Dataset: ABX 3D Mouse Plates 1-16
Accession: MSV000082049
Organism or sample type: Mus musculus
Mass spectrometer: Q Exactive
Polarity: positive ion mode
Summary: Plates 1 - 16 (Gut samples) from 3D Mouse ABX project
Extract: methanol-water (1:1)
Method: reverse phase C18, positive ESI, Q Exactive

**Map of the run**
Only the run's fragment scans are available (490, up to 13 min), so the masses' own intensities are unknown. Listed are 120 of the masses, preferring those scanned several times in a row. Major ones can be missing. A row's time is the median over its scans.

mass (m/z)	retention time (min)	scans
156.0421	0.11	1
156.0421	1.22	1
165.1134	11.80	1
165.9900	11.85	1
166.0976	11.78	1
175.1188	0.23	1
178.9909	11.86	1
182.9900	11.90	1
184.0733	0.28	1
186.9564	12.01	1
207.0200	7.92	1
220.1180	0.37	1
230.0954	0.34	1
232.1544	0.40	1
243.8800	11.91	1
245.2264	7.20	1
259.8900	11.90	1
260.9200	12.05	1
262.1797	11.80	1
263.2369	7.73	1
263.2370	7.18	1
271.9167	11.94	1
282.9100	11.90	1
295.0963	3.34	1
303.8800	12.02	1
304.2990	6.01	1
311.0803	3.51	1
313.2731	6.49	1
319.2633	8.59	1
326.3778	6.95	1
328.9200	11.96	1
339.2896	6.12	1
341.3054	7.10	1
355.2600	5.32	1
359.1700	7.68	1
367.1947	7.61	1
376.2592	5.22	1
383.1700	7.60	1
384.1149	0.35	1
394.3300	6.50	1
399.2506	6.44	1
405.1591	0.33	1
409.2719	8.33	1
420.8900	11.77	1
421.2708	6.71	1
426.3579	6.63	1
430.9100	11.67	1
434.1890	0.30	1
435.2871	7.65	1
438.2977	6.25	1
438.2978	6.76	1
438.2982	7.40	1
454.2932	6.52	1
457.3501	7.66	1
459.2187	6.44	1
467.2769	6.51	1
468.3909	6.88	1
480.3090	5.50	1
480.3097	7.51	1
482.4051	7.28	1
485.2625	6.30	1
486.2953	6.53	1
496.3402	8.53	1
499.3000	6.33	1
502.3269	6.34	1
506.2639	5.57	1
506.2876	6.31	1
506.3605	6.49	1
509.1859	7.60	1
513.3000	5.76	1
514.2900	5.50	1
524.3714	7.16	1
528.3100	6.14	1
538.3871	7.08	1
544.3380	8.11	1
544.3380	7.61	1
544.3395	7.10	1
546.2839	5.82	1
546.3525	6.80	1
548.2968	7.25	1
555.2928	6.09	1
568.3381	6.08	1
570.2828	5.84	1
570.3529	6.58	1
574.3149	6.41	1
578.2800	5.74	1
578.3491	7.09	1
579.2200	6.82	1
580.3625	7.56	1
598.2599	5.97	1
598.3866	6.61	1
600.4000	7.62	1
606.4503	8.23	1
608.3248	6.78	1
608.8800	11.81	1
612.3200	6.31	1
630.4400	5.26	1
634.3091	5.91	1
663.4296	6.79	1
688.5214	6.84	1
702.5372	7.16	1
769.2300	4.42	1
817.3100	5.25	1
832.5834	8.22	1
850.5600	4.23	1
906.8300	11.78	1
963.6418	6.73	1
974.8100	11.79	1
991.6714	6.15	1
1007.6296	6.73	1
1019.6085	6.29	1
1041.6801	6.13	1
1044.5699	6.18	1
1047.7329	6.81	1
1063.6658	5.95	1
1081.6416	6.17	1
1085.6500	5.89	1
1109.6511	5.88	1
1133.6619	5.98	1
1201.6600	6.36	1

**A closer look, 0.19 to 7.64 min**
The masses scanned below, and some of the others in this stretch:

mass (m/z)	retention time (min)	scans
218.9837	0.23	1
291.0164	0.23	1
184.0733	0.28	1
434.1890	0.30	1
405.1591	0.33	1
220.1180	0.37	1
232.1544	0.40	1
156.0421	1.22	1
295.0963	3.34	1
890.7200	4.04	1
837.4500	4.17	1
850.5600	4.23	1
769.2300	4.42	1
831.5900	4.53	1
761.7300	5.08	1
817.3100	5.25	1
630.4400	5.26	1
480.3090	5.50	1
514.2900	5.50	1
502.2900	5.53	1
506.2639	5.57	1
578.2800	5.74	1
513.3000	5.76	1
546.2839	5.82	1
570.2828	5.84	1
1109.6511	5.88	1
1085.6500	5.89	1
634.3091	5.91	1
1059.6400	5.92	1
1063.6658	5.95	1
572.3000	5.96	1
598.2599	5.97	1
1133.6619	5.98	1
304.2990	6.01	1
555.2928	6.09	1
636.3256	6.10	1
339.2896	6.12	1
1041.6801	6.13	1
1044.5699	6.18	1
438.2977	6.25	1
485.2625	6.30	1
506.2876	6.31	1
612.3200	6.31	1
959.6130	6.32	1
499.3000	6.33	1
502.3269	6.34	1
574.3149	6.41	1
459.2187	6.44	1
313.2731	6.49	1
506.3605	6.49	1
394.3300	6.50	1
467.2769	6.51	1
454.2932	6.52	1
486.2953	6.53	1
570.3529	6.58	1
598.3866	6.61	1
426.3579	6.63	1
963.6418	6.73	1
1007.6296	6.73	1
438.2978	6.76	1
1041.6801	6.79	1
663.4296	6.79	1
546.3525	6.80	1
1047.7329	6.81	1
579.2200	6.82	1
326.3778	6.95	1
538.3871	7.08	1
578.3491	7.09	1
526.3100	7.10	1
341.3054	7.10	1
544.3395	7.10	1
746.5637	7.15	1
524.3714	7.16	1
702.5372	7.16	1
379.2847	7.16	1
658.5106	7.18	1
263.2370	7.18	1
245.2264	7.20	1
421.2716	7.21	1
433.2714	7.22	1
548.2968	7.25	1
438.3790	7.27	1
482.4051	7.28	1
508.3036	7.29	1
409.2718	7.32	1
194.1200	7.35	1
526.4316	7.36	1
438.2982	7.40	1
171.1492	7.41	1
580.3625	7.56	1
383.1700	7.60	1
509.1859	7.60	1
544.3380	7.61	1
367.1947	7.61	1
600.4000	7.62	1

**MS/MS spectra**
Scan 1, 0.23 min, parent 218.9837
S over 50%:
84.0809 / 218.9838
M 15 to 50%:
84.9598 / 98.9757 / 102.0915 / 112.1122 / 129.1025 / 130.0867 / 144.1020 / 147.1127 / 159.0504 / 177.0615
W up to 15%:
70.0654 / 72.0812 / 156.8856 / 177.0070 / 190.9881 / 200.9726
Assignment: Best ion formula, uncertain: C7H4N2NaO3S+. This scan alone may not settle the call. Some main peaks are unassigned, so the spectrum may be mixed.

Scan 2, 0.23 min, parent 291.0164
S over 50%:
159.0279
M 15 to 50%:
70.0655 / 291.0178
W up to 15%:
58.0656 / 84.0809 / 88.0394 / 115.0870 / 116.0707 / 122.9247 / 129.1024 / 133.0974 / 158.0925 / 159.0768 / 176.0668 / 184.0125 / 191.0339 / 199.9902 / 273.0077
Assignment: Low-mass fragments fit 84.0809 C5H10N+, 70.0655 C4H8N+. No confident formula. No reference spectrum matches.

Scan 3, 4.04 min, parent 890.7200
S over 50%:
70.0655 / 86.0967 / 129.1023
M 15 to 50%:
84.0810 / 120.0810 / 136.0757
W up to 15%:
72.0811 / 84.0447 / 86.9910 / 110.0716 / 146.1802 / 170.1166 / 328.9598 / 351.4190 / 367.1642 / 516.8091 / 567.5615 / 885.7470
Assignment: Low-mass fragments fit 136.0757 C8H10NO+, 129.1023 C6H13N2O+, 120.0810 C8H10N+, 110.0716 C5H8N3+, 86.0967 C5H12N+, 84.0810 C5H10N+, 84.0447 C4H6NO+, 72.0811 C4H10N+, 70.0655 C4H8N+. No confident formula. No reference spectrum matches.

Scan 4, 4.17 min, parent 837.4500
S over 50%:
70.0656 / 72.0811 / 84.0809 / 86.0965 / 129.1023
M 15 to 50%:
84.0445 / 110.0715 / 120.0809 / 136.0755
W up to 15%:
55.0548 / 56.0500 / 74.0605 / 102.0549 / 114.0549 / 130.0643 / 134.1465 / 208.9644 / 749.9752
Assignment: Low-mass fragments fit 136.0755 C8H10NO+, 129.1023 C6H13N2O+, 120.0809 C8H10N+, 114.0549 C5H8NO2+, 110.0715 C5H8N3+, 102.0549 C4H8NO2+, 86.0965 C5H12N+, 84.0809 C5H10N+, 84.0445 C4H6NO+, 74.0605 C3H8NO+, 72.0811 C4H10N+, 70.0656 C4H8N+, 56.0500 C3H6N+, 55.0548 C4H7+. No confident formula. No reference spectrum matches.

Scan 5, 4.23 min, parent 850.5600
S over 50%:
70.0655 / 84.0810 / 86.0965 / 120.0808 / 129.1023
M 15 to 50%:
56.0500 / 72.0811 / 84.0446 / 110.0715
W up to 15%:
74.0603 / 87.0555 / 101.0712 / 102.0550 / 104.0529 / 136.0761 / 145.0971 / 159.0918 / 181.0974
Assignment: Low-mass fragments fit 159.0918 C10H11N2+, 145.0971 C6H13N2O2+, 136.0761 C8H10NO+, 129.1023 C6H13N2O+, 120.0808 C8H10N+, 110.0715 C5H8N3+, 102.0550 C4H8NO2+, 101.0712 C4H9N2O+, 87.0555 C3H7N2O+, 86.0965 C5H12N+, 84.0810 C5H10N+, 84.0446 C4H6NO+, 74.0603 C3H8NO+, 72.0811 C4H10N+, 70.0655 C4H8N+, 56.0500 C3H6N+. No confident formula. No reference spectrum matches.

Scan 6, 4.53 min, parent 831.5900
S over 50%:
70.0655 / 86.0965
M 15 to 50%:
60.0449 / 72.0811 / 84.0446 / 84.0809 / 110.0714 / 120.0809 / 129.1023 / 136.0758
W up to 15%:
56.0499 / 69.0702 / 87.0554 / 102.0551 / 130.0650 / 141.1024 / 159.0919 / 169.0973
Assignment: Low-mass fragments fit 169.0973 C8H13N2O2+, 159.0919 C10H11N2+, 141.1024 C7H13N2O+, 136.0758 C8H10NO+, 130.0650 C9H8N+, 129.1023 C6H13N2O+, 120.0809 C8H10N+, 110.0714 C5H8N3+, 102.0551 C4H8NO2+, 87.0554 C3H7N2O+, 86.0965 C5H12N+, 84.0809 C5H10N+, 84.0446 C4H6NO+, 72.0811 C4H10N+, 70.0655 C4H8N+, 69.0702 C5H9+, 60.0449 C2H6NO+, 56.0499 C3H6N+. No confident formula. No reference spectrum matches.

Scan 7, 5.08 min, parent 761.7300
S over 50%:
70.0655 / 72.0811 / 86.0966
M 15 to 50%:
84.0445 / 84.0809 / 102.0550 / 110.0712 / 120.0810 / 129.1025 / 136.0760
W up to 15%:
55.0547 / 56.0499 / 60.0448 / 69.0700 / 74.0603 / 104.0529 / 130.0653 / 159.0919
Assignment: Low-mass fragments fit 136.0760 C8H10NO+, 129.1025 C6H13N2O+, 120.0810 C8H10N+, 110.0712 C5H8N3+, 102.0550 C4H8NO2+, 86.0966 C5H12N+, 84.0809 C5H10N+, 84.0445 C4H6NO+, 74.0603 C3H8NO+, 72.0811 C4H10N+, 70.0655 C4H8N+, 60.0448 C2H6NO+, 55.0547 C4H7+. No confident formula. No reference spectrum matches.

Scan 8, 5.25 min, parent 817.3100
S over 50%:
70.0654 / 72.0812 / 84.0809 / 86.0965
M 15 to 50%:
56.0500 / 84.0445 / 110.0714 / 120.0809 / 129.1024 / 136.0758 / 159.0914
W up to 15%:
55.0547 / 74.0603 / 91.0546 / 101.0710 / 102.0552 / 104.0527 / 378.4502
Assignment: Low-mass fragments fit 159.0914 C10H11N2+, 136.0758 C8H10NO+, 129.1024 C6H13N2O+, 120.0809 C8H10N+, 110.0714 C5H8N3+, 102.0552 C4H8NO2+, 101.0710 C4H9N2O+, 91.0546 C7H7+, 86.0965 C5H12N+, 84.0809 C5H10N+, 84.0445 C4H6NO+, 74.0603 C3H8NO+, 72.0812 C4H10N+, 70.0654 C4H8N+, 56.0500 C3H6N+, 55.0547 C4H7+. No confident formula. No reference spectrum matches.

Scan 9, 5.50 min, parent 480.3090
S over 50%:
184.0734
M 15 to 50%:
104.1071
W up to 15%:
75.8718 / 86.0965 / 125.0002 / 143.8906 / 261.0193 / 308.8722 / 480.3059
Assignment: Fragments are those of a lysophosphatidylcholine. Mass fits LPC 15:1, C23H46NO7P, as [M+H]+.
Annotated peaks:
- 86.0965 C5H12N+
- 104.1071 C5H14NO+
- 184.0734 C5H15NO4P+
- 480.3059 precursor

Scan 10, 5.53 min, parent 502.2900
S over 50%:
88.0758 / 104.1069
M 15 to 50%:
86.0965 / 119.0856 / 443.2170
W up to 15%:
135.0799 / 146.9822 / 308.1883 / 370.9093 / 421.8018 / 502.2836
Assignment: Elutes with scan 9, and the two masses fit one molecule, C23H46NO7P, as [M+H]+ there and [M+Na]+ here. Tentatively the lipid LPC 15:1 (C23H46NO7P, [M+Na]+). Another ion of the same compound would help confirm this. Confidence 0.53.
Annotated peaks:
- 86.0965 C5H12N+
- 88.0758 C4H10NO+
- 104.1069 C5H14NO+
- 119.0856 C9H11+
- 135.0799 C9H11O+
- 146.9822 C2H5NaO4P+
- 443.2170 C20H37NaO7P+ loss of C3H9N

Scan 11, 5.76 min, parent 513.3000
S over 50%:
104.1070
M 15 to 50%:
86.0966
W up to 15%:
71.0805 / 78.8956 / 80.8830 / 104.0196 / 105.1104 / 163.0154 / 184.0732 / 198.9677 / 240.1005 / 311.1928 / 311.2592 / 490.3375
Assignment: Low-mass fragments fit 104.1070 C5H14NO+, 86.0966 C5H12N+. No confident formula. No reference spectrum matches.

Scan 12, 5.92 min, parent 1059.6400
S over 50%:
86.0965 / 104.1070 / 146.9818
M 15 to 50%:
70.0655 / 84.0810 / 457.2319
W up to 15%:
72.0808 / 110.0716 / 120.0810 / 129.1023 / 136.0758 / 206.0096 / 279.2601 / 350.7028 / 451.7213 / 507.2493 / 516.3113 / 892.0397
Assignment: Tentatively the lipid LPC 19:4 (C27H48NO7P, [2M+H]+). Another ion of the same compound would help confirm this. Confidence 0.61.
Annotated peaks:
- 70.0655 C4H8N+
- 72.0808 C4H10N+
- 84.0810 C5H10N+
- 86.0965 C5H12N+
- 104.1070 C5H14NO+
- 120.0810 C8H10N+
- 129.1023 C6H13N2O+
- 136.0758 C8H10NO+
- 516.3113 C33H42NO4+

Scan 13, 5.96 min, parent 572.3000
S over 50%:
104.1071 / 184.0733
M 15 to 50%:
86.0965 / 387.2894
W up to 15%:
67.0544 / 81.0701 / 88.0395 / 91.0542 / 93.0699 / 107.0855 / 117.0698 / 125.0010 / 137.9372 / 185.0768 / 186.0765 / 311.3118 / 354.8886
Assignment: Tentatively the lipid LPS 22:5 (C28H46NO9P, [M+H]+). Confidence 0.62.
Annotated peaks:
- 67.0544 C5H7+
- 81.0701 C6H9+
- 86.0965 C5H12N+
- 88.0395 C3H6NO2+
- 91.0542 C7H7+
- 93.0699 C7H9+
- 104.1071 C5H14NO+
- 107.0855 C8H11+
- 117.0698 C9H9+
- 184.0733 C5H15NO4P+
- 387.2894 C25H39O3+

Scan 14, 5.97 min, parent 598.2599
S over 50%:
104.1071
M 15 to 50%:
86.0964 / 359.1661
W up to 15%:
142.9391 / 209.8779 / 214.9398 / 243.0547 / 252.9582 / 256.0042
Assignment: Low-mass fragments fit 104.1071 C5H14NO+, 86.0964 C5H12N+. Ranked ion formulas (unconfirmed): C27H40N3O12+, score 0.14. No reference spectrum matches.

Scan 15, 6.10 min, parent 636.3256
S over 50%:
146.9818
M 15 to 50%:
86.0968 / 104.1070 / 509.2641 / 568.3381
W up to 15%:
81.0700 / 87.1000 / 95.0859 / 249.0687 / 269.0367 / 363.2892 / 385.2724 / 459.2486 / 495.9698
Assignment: Low-mass fragments fit 104.1070 C5H14NO+, 86.0968 C5H12N+, 81.0700 C6H9+. No confident formula. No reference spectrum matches.

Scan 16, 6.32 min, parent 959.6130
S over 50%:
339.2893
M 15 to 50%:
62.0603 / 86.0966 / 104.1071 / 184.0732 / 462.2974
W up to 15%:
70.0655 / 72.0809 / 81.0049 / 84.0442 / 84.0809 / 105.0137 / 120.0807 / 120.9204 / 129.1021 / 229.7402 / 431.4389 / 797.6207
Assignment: Composition C46H93N2O14P2+; not identified further. This scan alone may not settle the call. Confidence 0.93.
Annotated peaks:
- 62.0603 C2H8NO+
- 70.0655 C4H8N+
- 72.0809 C4H10N+
- 84.0442 C4H6NO+
- 84.0809 C5H10N+
- 86.0966 C5H12N+
- 104.1071 C5H14NO+
- 120.0807 C8H10N+
- 129.1021 C6H13N2O+
- 184.0732 C5H15NO4P+
- 339.2893 C21H39O3+
- 462.2974 C23H45NO6P+
- 797.6207 C43H91O8P2+

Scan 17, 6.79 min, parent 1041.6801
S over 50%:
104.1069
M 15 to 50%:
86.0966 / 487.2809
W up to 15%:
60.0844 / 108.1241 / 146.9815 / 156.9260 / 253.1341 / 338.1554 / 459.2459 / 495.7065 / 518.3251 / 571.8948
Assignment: Low-mass fragments fit 104.1069 C5H14NO+, 86.0966 C5H12N+. No confident formula. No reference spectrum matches.

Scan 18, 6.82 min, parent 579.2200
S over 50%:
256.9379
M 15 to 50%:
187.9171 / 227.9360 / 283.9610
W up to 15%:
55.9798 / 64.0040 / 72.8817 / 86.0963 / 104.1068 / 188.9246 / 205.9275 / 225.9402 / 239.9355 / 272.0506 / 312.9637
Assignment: Low-mass fragments fit 104.1068 C5H14NO+, 86.0963 C5H12N+. No confident formula. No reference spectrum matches.

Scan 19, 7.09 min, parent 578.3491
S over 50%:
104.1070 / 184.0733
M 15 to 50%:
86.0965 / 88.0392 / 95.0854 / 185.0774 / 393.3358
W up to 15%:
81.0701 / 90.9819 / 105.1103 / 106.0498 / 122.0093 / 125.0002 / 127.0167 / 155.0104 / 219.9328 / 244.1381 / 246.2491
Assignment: Low-mass fragments fit 106.0498 C3H8NO3+, 104.1070 C5H14NO+, 95.0854 C7H11+, 88.0392 C3H6NO2+, 86.0965 C5H12N+, 81.0701 C6H9+. No confident formula. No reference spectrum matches.

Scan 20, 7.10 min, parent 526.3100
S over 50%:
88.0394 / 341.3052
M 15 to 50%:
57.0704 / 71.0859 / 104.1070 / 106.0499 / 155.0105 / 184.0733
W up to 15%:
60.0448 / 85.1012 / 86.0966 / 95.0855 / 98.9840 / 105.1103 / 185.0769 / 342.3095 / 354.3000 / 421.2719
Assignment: Low-mass fragments fit 106.0499 C3H8NO3+, 104.1070 C5H14NO+, 95.0855 C7H11+, 88.0394 C3H6NO2+, 86.0966 C5H12N+, 85.1012 C6H13+, 71.0859 C5H11+, 60.0448 C2H6NO+, 57.0704 C4H9+. No confident formula. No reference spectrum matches.

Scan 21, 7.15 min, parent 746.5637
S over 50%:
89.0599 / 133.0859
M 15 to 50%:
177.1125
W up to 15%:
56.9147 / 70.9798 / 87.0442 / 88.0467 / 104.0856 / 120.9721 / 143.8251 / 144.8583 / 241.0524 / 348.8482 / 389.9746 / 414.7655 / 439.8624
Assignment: Likely formula C37H76O13 ([M+NH4]+, ion C37H80NO13+). Confidence 0.87. Class: Organooxygen compounds.
Annotated peaks:
- 87.0442 C4H7O2+
- 89.0599 C4H9O2+
- 133.0859 C6H13O3+
- 177.1125 C8H17O4+
Candidates for C37H76O13 [M+NH4]+, with the chance of each:
- CCCCCCCCCCCCCOCCOCCOCCOCCOCCOCCOCCOCCOCCOCCOCCOCCO (46%)
- CC(C)CCCCCCCCCCOCCOCCOCCOCCOCCOCCOCCOCCOCCOCCOCCOCCO (4%)
- other (50%)

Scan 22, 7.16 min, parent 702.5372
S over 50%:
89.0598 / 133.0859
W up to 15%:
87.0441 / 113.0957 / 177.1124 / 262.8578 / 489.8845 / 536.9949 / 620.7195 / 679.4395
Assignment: Best ion formula, uncertain: C35H76NO12+. Confidence 0.58.
Annotated peaks:
- 87.0441 C4H7O2+
- 89.0598 C4H9O2+
- 133.0859 C6H13O3+
- 177.1124 C8H17O4+
Candidates for C35H72O12 [M+NH4]+, with the chance of each:
- CCCCCCCCCCCCCOCCOCCOCCOCCOCCOCCOCCOCCOCCOCCOCCO (41%)
- other (59%)

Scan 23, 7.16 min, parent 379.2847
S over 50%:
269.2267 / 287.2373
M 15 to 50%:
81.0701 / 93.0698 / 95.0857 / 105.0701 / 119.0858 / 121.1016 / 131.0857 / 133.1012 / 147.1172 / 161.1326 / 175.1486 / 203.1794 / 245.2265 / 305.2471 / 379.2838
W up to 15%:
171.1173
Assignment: Likely formula C23H38O4 ([M+H]+, ion C23H39O4+). Confidence 0.98.
Annotated peaks:
- 81.0701 C6H9+
- 93.0698 C7H9+
- 95.0857 C7H11+
- 105.0701 C8H9+
- 119.0858 C9H11+
- 121.1016 C9H13+
- 131.0857 C10H11+
- 133.1012 C10H13+
- 147.1172 C11H15+
- 161.1326 C12H17+
- 171.1173 C13H15+
- 175.1486 C13H19+
- 203.1794 C15H23+
- 245.2265 C18H29+
- 269.2267 C20H29+
- 287.2373 C20H31O+ loss of C3H8O3
- 305.2471 C20H33O2+ loss of C3H6O2
- 379.2838 precursor

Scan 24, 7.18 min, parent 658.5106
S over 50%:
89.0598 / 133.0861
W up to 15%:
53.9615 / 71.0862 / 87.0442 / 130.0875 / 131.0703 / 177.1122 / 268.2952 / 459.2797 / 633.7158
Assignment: Likely formula C33H68O11 ([M+NH4]+, ion C33H72NO11+). Confidence 0.78. Class: Organooxygen compounds.
Annotated peaks:
- 87.0442 C4H7O2+
- 89.0598 C4H9O2+
- 133.0861 C6H13O3+
- 177.1122 C8H17O4+
Candidates for C33H68O11 [M+NH4]+, with the chance of each:
- C13-Alcohol-10-ethoxylate, CCCCCCCCCCCCCOCCOCCOCCOCCOCCOCCOCCOCCOCCOCCO (23%)
- CCCCCCCCCCCC(C)OCCOCCOCCOCCOCCOCCOCCOCCOCCOCCO (20%)
- CC(C)CCCCCCCCCCOCCOCCOCCOCCOCCOCCOCCOCCOCCOCCO (5%)
- other (52%)

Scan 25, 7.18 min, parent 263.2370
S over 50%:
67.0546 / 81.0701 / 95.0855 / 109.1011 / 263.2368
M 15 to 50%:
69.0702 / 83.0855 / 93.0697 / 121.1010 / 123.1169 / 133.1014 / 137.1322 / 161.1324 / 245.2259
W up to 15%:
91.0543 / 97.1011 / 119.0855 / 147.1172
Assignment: Composition C18H31O+; not identified further. Confidence 1.00.
Annotated peaks:
- 67.0546 C5H7+
- 69.0702 C5H9+
- 81.0701 C6H9+
- 83.0855 C6H11+
- 91.0543 C7H7+
- 93.0697 C7H9+
- 95.0855 C7H11+
- 97.1011 C7H13+
- 109.1011 C8H13+
- 119.0855 C9H11+
- 121.1010 C9H13+
- 123.1169 C9H15+
- 133.1014 C10H13+
- 137.1322 C10H17+
- 147.1172 C11H15+
- 161.1324 C12H17+
- 245.2259 C18H29+ loss of H2O
- 263.2368 precursor

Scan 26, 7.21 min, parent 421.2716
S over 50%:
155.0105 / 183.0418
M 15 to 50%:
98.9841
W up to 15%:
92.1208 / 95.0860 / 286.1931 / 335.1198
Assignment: Best ion formula, uncertain: C21H42O6P+. Confidence 0.58.
Annotated peaks:
- 98.9841 H4O4P+
- 155.0105 C3H8O5P+
- 183.0418 C5H12O5P+

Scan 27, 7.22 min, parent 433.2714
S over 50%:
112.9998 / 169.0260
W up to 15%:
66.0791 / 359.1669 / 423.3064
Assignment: Ranked ion formulas (unconfirmed): C22H42O6P+, score 0.25. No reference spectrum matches.

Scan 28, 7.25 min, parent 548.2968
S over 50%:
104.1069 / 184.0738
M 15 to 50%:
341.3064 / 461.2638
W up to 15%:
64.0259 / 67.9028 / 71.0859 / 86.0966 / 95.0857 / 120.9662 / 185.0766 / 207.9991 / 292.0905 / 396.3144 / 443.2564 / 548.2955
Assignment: Best ion formula, uncertain: C24H48NNaO9P+. Confidence 0.89. Class: Glycerophospholipids. This scan alone may not settle the call.
Annotated peaks:
- 71.0859 C5H11+
- 86.0966 C5H12N+
- 95.0857 C7H11+
- 104.1069 C5H14NO+
- 207.9991 C3H8NNaO6P+
- 341.3064 C21H41O3+
- 443.2564 C23H40O6P+
- 461.2638 C21H43NaO7P+ loss of C3H5NO2
- 548.2955 precursor

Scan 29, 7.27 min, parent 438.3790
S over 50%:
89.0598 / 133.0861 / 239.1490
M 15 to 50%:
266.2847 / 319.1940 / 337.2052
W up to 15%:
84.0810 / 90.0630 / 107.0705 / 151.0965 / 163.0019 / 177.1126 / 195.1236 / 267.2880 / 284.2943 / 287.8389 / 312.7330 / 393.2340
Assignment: Likely formula C23H48O6 ([M+NH4]+, ion C23H52NO6+). Confidence 0.84. Class: Organooxygen compounds.
Annotated peaks:
- 239.1490 C10H23O6+
Candidates for C23H48O6 [M+NH4]+, with the chance of each:
- CCCCCCCCCCCC(C)OCCOCCOCCOCCOCCO (in silico) (12%)
- 2-[2-[2-[2-(2-tridecoxyethoxy)ethoxy]ethoxy]ethoxy]ethanol, CCCCCCCCCCCCCOCCOCCOCCOCCOCCO (11%)
- other (77%)

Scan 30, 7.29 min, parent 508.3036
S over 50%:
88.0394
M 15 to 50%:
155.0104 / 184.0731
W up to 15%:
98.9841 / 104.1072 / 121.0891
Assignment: Best ion formula, uncertain: C24H47NO8P+. Confidence 0.81.
Annotated peaks:
- 88.0394 C3H6NO2+
- 98.9841 H4O4P+
- 104.1072 C5H14NO+
- 155.0104 C3H8O5P+
- 184.0731 C5H15NO4P+

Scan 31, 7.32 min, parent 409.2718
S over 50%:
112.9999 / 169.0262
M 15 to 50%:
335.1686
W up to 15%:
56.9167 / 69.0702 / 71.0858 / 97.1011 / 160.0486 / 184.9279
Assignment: Likely formula C20H41O6P ([M+H]+, ion C20H42O6P+). This scan alone may not settle the call. Confidence 0.82.
Annotated peaks:
- 69.0702 C5H9+
- 71.0858 C5H11+
- 97.1011 C7H13+
- 112.9999 CH6O4P+
- 169.0262 C4H10O5P+
Candidates for C20H41O6P [M+H]+, with the chance of each:
- CCCCCCCCCCCCCCCC1OCC(COP(=O)(O)OC)O1 (in silico) (15%)
- other (85%)

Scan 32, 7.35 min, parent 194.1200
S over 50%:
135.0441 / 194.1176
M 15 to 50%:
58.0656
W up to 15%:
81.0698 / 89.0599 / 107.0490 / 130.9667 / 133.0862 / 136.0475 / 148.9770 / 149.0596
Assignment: Likely formula C11H15NO2 ([M+H]+, ion C11H16NO2+). Confidence 0.83.
Annotated peaks:
- 58.0656 C3H8N+
- 107.0490 C7H7O+ loss of C4H9NO
- 135.0441 C8H7O2+ loss of C3H9N
- 194.1176 precursor
Candidates for C11H15NO2 [M+H]+, with the chance of each:
- Butyl 4-aminobenzoate, CCCCOC(=O)c1ccc(N)cc1 (20%)
- pentyl pyridine-4-carboxylate, CCCCCOC(=O)c1ccncc1 (4%)
- other (76%)

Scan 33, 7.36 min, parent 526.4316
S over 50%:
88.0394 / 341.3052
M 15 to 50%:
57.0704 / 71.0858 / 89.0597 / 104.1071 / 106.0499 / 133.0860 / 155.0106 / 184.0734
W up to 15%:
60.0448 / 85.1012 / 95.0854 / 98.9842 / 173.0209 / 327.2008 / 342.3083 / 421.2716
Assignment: Composition C27H60NO8+; not identified further. Confidence 0.96. Class: Organooxygen compounds. This scan alone may not settle the call.
Annotated peaks:
- 57.0704 C4H9+
- 71.0858 C5H11+
- 85.1012 C6H13+
- 95.0854 C7H11+
- 327.2008 C14H31O8+

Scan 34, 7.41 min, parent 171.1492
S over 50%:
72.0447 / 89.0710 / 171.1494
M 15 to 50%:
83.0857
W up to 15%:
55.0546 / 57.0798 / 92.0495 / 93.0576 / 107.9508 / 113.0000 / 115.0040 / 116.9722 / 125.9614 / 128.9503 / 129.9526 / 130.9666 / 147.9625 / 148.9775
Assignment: [M+H]+ of C9H18N2O; best candidate, uncertain: 3-Cyclohexyl-1,1-dimethylurea, CN(C)C(=O)NC1CCCCC1. Confidence 0.58.
Annotated peaks:
- 72.0447 C3H6NO+ loss of C6H13N
- 83.0857 C6H11+ loss of C3H8N2O
- 89.0710 C3H9N2O+ loss of C6H10
- 171.1494 precursor
Candidates for C9H18N2O [M+H]+, with the chance of each:
- 3-Cyclohexyl-1,1-dimethylurea, CN(C)C(=O)NC1CCCCC1 (58%)
- other (42%)

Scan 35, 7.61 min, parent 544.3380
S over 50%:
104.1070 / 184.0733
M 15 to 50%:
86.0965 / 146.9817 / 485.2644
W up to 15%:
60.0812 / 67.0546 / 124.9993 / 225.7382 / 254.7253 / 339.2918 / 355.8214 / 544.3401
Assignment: Tentatively the lipid LPC 20:4 (C28H50NO7P, [M+H]+). Confidence 0.60.
Annotated peaks:
- 60.0812 C3H10N+
- 86.0965 C5H12N+
- 104.1070 C5H14NO+
- 184.0733 C5H15NO4P+
- 544.3401 precursor

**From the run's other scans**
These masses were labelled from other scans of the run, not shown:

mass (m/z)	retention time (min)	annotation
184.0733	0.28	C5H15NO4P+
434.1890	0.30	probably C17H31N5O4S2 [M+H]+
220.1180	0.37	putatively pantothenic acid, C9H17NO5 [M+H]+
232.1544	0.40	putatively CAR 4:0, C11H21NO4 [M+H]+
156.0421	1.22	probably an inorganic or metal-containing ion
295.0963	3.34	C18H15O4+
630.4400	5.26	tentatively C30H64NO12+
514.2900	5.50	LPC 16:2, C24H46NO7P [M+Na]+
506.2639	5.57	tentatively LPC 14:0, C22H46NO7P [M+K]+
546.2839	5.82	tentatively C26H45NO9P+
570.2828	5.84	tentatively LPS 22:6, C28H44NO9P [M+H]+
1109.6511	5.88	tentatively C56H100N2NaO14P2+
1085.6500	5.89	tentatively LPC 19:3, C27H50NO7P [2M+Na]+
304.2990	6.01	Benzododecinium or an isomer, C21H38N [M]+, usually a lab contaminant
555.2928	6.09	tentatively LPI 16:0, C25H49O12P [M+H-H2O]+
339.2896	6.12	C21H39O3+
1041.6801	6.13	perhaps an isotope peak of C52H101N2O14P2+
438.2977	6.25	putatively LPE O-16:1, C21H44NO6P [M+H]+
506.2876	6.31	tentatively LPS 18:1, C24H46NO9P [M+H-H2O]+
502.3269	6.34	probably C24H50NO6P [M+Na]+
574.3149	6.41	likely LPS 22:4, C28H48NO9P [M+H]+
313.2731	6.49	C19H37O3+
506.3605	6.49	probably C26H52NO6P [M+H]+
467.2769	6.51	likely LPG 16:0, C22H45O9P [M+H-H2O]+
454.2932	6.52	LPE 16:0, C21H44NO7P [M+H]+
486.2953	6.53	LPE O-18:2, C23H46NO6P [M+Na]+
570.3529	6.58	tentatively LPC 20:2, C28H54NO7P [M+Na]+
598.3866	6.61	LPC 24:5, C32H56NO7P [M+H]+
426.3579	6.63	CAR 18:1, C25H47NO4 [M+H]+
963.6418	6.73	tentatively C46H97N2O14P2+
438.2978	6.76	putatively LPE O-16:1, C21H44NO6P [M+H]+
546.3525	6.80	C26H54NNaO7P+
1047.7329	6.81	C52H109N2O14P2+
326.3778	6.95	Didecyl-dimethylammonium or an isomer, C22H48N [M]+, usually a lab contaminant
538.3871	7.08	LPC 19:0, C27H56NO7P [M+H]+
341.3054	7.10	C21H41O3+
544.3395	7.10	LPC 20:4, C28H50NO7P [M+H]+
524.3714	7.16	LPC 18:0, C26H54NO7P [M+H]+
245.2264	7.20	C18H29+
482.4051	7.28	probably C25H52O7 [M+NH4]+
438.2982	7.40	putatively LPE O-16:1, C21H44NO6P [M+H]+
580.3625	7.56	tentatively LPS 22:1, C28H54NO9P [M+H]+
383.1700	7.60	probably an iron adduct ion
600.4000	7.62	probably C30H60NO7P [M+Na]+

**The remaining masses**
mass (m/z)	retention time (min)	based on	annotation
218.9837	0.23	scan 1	tentatively C7H4N2NaO3S+ (the spectrum may be mixed)
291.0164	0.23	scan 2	unassigned
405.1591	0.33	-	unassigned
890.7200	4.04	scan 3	unassigned
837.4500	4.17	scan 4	unassigned
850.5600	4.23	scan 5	unassigned
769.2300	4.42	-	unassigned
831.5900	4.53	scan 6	unassigned
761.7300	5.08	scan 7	unassigned
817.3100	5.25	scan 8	unassigned
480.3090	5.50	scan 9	LPC 15:1, C23H46NO7P [M+H]+
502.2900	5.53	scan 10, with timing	probably [M+Na]+ of the molecule that gives 480.3090 (LPC 15:1)
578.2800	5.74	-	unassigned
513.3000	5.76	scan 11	unassigned
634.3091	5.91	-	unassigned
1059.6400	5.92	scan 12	tentatively LPC 19:4, C27H48NO7P [2M+H]+
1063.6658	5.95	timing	probably [2M+H]+ of the molecule that gives 1085.6500 (tentatively LPC 19:3)
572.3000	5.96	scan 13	tentatively LPS 22:5, C28H46NO9P [M+H]+
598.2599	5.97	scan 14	unassigned
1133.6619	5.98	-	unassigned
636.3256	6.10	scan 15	unassigned
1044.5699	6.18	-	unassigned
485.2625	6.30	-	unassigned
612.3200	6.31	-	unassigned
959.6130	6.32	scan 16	probably C46H93N2O14P2+
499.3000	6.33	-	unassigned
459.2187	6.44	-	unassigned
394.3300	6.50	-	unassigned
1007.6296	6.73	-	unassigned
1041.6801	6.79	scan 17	unassigned
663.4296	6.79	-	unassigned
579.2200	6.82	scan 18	unassigned
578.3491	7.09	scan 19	unassigned
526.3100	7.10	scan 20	unassigned
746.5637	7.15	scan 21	probably C37H76O13 [M+NH4]+
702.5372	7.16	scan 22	tentatively C35H76NO12+
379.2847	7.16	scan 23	probably C23H38O4 [M+H]+
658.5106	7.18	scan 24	probably C33H68O11 [M+NH4]+
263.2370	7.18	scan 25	C18H31O+
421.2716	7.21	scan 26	tentatively C21H42O6P+
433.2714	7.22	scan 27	unassigned
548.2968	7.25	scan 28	tentatively C24H48NNaO9P+
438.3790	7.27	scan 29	probably C23H48O6 [M+NH4]+
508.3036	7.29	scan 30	tentatively C24H47NO8P+
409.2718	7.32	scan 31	probably C20H41O6P [M+H]+
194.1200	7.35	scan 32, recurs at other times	probably C11H15NO2 [M+H]+ (perhaps background, or a peak's tail)
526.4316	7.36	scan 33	probably C27H60NO8+
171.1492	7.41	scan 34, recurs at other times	tentatively 3-Cyclohexyl-1,1-dimethylurea, C9H18N2O [M+H]+ (perhaps background, or a peak's tail)
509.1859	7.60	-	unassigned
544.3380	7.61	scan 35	tentatively LPC 20:4, C28H50NO7P [M+H]+
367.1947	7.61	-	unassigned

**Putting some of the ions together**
- At 5.50 min, 2 masses probably come from one molecule, LPC 15:1 (C23H46NO7P): 480.3090 [M+H]+ and 502.2900 [M+Na]+.
- At 5.89 min, 2 masses probably come from one molecule, tentatively LPC 19:3 (C27H50NO7P): 1085.6500 [2M+Na]+ and 1063.6658 [2M+H]+.